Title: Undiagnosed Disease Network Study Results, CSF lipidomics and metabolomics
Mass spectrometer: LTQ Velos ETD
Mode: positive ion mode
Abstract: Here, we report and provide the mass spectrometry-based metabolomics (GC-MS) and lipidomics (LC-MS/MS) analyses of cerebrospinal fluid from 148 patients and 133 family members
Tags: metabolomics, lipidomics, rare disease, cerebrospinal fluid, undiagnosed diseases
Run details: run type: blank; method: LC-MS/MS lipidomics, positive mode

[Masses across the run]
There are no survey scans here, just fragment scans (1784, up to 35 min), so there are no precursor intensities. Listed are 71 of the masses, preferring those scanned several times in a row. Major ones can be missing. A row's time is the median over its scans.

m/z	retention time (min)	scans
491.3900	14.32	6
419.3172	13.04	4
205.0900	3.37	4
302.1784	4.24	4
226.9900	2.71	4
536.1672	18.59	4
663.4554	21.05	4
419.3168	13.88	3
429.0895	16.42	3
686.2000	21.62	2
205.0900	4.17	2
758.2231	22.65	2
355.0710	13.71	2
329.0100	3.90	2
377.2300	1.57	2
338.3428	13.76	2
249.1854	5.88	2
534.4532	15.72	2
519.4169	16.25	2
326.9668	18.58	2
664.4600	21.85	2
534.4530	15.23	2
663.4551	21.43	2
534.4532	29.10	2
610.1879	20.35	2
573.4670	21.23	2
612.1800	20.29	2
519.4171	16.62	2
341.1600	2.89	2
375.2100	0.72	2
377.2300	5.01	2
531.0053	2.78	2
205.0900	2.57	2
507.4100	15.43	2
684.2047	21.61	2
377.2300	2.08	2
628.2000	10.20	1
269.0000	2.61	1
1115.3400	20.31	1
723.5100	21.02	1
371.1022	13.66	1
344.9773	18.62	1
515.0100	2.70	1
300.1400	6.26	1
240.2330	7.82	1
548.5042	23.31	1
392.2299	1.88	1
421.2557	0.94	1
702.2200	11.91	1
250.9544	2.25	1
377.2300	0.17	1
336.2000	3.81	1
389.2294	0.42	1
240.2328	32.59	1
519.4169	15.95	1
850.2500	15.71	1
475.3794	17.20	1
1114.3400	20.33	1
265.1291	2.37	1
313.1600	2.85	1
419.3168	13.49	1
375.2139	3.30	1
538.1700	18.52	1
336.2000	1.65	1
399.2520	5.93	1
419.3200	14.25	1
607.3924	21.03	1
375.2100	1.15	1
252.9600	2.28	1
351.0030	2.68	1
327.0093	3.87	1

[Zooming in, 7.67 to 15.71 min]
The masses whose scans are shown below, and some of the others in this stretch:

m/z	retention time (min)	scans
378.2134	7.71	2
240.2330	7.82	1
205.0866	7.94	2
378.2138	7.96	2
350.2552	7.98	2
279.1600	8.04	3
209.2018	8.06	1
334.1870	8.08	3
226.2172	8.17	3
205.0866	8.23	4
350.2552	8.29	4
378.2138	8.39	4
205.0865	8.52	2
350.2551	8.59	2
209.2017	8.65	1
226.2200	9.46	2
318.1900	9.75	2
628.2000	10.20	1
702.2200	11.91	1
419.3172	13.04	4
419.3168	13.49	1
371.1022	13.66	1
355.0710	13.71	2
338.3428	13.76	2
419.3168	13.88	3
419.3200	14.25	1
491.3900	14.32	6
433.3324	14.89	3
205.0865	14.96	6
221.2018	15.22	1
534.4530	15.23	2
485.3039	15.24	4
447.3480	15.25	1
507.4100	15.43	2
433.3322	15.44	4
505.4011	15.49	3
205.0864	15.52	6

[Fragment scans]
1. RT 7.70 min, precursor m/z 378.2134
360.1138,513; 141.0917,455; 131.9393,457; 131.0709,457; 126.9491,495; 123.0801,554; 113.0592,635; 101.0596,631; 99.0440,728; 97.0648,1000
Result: Tentative composition C17H32NO8+. This spectrum alone may not be enough to confirm it.
Fragment ions:
97.0648 C6H9O+
99.0440 C5H7O2+
101.0596 C5H9O2+
113.0592 C6H9O2+
123.0801 C8H11O+
131.0709 C6H11O3+
141.0917 C8H13O2+

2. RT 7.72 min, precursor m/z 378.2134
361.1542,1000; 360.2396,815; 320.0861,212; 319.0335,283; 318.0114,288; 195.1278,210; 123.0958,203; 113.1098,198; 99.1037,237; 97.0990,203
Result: No annotation.

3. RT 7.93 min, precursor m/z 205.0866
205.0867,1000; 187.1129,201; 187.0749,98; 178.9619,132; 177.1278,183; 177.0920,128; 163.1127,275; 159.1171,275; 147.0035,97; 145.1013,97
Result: Tentative composition C12H13O3+. A better scan would help confirm this.

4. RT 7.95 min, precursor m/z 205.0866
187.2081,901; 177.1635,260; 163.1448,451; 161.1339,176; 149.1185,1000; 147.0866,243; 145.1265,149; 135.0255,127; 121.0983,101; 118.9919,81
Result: Tentative composition C12H13O3+. A better scan would help confirm this. Much of the strong signal is not assigned to this ion.

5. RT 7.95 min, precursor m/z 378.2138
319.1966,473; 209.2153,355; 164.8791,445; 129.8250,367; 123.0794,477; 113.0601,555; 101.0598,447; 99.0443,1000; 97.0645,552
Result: Tentative composition C17H32NO8+. This spectrum alone may not be enough to confirm it.
Fragment ions:
97.0645 C6H9O+
99.0443 C5H7O2+
101.0598 C5H9O2+
113.0601 C6H9O2+
123.0794 C8H11O+

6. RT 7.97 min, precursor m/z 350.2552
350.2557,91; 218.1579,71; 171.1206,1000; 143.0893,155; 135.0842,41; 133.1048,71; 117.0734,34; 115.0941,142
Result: Tentative formulas, best first: C18H40NOS2+ 0.13.

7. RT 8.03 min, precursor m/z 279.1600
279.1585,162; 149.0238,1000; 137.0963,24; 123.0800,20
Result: C16H23O4+; most likely C16H22O4 as [M+H]+. No structure assigned. Likely class: Benzene and substituted derivatives.
Fragment ions:
149.0238 C8H5O3+
279.1585 C16H23O4+ precursor
Chance of each structure for C16H22O4 [M+H]+:
Dibutyl phthalate, CCCCOC(=O)c1ccccc1C(=O)OCCCC, p=26%
Octyl hydrogen phthalate, CCCCCCCCOC(=O)c1ccccc1C(=O)O, p=6%
Diisobutyl phthalate, CC(C)COC(=O)c1ccccc1C(=O)OCC(C)C, p=5%
not listed, p=63%

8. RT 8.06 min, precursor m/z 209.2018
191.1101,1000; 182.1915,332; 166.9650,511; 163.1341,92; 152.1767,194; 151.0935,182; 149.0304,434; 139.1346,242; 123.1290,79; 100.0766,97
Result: Losses from the precursor: HCN to 182.1915.

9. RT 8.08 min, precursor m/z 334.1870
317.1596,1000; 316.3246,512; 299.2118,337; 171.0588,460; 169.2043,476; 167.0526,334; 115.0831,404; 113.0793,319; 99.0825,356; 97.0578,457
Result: Losses from the precursor: NH3 to 317.1596.

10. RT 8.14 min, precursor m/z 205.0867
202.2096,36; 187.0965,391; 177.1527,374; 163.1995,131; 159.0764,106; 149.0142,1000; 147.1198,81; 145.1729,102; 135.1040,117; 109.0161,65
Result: Tentative composition C12H13O3+. A better scan would help confirm this. Much of the strong signal is not assigned to this ion.

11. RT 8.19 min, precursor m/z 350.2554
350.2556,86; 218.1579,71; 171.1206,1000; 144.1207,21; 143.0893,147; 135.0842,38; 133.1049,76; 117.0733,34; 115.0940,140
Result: Tentative formulas, best first: C18H40NOS2+ 0.13.

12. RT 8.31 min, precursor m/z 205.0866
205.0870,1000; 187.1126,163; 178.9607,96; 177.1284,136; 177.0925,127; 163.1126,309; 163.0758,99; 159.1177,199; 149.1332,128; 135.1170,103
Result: Tentative composition C12H13O3+. A better scan would help confirm this.

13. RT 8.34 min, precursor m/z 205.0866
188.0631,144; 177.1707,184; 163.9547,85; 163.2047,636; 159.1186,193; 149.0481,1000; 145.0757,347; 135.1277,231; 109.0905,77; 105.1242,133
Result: Tentative composition C12H13O3+. A better scan would help confirm this. Much of the strong signal is not assigned to this ion.

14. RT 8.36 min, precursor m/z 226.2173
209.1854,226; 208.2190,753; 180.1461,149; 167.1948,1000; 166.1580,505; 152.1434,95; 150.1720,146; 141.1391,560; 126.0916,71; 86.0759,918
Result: By mass alone: 152.1434 C10H18N+.

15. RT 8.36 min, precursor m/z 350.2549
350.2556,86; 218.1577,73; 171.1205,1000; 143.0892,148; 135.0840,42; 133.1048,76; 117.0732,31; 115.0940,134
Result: Tentative formulas, best first: C18H40NOS2+ 0.14.

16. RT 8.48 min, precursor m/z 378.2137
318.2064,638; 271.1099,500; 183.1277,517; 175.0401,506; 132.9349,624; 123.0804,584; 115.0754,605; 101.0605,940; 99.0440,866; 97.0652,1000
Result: Tentative composition C17H32NO8+. This spectrum alone may not be enough to confirm it.
Fragment ions:
97.0652 C6H9O+
99.0440 C5H7O2+
101.0605 C5H9O2+
115.0754 C6H11O2+
123.0804 C8H11O+
175.0401 C10H7O3+

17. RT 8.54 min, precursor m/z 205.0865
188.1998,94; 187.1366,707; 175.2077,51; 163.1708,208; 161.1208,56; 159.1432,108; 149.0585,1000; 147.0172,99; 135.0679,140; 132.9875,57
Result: Tentative composition C12H13O3+. A better scan would help confirm this.

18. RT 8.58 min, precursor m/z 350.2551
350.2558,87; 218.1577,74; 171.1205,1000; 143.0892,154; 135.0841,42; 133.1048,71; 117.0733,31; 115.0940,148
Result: Tentative formulas, best first: C18H40NOS2+ 0.10.

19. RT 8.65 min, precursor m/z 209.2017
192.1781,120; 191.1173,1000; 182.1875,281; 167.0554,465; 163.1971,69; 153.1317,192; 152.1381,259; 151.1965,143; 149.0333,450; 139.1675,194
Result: Unknown.

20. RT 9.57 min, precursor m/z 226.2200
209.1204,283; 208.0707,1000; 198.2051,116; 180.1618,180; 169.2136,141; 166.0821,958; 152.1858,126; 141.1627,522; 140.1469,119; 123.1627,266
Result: Unknown.

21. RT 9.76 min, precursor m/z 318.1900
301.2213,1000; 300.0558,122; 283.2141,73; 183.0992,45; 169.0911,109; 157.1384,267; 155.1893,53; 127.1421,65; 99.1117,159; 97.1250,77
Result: Composition C15H28NO6+; not identified further. A better scan would help confirm this. Much of the strong signal is not assigned to this ion.

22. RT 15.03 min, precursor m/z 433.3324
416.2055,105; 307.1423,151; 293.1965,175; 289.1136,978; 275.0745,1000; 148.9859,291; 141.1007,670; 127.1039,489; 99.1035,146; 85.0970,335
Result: Tentative composition C27H45O4+. A better scan would help confirm this. Much of the strong signal is not assigned to this ion.

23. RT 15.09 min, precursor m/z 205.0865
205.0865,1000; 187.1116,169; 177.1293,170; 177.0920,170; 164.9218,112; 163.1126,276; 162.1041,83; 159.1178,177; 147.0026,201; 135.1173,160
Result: Tentative composition C12H13O3+. A better scan would help confirm this.

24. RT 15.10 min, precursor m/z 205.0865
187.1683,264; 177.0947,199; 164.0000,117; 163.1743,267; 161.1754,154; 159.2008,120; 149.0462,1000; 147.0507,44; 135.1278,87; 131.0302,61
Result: Composition C12H13O3+; not identified further. A better scan would help confirm this. Much of the strong signal is not assigned to this ion.

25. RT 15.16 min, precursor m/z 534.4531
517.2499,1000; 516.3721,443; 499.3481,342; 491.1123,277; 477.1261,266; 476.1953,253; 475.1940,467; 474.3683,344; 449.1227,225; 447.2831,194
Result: Tentative composition C33H60NO4+. A better scan would help confirm this.

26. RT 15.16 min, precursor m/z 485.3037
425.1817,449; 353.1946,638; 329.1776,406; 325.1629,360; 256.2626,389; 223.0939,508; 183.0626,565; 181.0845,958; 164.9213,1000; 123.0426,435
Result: Tentative composition C28H46KO4+. This ion alone may not settle the call.

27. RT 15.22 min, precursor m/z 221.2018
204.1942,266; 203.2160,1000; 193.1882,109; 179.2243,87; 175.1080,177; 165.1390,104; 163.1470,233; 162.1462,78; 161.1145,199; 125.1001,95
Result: Losses from the precursor: C4H8 to 165.1390. By mass alone: 165.1390 C10H17N2+.

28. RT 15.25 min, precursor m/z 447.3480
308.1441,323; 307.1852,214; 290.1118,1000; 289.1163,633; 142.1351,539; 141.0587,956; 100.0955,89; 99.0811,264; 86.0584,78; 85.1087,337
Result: Tentative composition C28H47O4+. A better scan would help confirm this. Much of the strong signal is not assigned to this ion.

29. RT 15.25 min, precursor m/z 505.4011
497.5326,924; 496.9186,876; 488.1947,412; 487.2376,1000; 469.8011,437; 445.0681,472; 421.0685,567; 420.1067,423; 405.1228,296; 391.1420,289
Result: Tentative composition C30H53N2O4+. A better scan would help confirm this. Much of the strong signal is not assigned to this ion.

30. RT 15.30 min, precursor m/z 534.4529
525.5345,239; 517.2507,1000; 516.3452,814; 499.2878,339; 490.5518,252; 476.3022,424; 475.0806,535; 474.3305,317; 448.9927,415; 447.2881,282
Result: Tentative composition C33H60NO4+. A better scan would help confirm this. Much of the strong signal is not assigned to this ion.

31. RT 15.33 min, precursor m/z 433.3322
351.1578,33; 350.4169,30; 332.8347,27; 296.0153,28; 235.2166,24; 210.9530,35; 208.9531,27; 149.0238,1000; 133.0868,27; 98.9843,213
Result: Tentative composition C27H45O4+.
Fragment ions:
149.0238 C8H5O3+
Chance of each structure for C27H44O4 [M+H]+:
2-O-decyl 1-O-nonyl benzene-1,2-dicarboxylate, CCCCCCCCCCOC(=O)c1ccccc1C(=O)OCCCCCCCCC, p=16%
not listed, p=84%

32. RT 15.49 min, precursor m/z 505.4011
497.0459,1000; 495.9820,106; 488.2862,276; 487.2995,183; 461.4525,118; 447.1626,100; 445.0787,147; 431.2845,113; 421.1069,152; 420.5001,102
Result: Tentative composition C30H53N2O4+. A better scan would help confirm this. Much of the strong signal is not assigned to this ion.

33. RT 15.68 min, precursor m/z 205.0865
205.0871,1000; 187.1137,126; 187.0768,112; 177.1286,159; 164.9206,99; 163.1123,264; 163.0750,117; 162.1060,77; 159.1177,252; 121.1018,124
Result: Tentative composition C12H13O3+. A better scan would help confirm this.

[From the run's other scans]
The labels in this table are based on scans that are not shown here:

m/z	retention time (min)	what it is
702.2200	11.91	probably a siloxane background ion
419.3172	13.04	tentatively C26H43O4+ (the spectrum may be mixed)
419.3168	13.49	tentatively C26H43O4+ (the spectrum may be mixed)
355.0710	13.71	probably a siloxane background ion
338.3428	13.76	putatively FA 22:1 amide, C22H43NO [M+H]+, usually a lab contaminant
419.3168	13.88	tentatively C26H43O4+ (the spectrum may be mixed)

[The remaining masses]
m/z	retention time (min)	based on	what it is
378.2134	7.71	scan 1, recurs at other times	tentatively C17H32NO8+ (perhaps background, or a peak's tail)
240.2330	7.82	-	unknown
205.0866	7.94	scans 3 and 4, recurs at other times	tentatively C12H13O3+ (perhaps background, or a peak's tail)
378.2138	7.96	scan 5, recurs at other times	tentatively C17H32NO8+ (perhaps background, or a peak's tail)
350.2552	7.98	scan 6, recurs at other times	unknown (perhaps background, or a peak's tail)
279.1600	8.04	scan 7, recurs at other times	probably C16H22O4 [M+H]+ (perhaps background, or a peak's tail)
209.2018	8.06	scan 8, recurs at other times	unknown (perhaps background, or a peak's tail)
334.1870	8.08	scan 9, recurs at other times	unknown (perhaps background, or a peak's tail)
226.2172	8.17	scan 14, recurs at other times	unknown (perhaps background, or a peak's tail)
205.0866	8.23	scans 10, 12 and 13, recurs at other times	tentatively C12H13O3+ (the spectrum may be mixed) (perhaps background, or a peak's tail)
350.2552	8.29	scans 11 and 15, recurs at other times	unknown (perhaps background, or a peak's tail)
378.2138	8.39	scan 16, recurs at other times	tentatively C17H32NO8+ (perhaps background, or a peak's tail)
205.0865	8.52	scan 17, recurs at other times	tentatively C12H13O3+ (perhaps background, or a peak's tail)
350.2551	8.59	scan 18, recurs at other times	unknown (perhaps background, or a peak's tail)
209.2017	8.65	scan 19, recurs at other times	unknown (perhaps background, or a peak's tail)
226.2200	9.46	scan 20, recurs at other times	unknown (perhaps background, or a peak's tail)
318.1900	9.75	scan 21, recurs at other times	probably C15H28NO6+ (the spectrum may be mixed) (perhaps background, or a peak's tail)
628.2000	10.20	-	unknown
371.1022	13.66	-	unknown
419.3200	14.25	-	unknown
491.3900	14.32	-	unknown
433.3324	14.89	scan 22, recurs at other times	tentatively C27H45O4+ (the spectrum may be mixed) (perhaps background, or a peak's tail)
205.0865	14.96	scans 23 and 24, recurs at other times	tentatively C12H13O3+ (perhaps background, or a peak's tail)
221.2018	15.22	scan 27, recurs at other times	unknown (perhaps background, or a peak's tail)
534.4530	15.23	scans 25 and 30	tentatively C33H60NO4+
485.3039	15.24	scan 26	tentatively C28H46KO4+
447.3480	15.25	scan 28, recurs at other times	tentatively C28H47O4+ (the spectrum may be mixed) (perhaps background, or a peak's tail)
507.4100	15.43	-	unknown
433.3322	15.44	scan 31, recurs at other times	tentatively C27H45O4+ (perhaps background, or a peak's tail)
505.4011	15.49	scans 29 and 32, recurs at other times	tentatively C30H53N2O4+ (the spectrum may be mixed) (perhaps background, or a peak's tail)
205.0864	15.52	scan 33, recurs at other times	tentatively C12H13O3+ (perhaps background, or a peak's tail)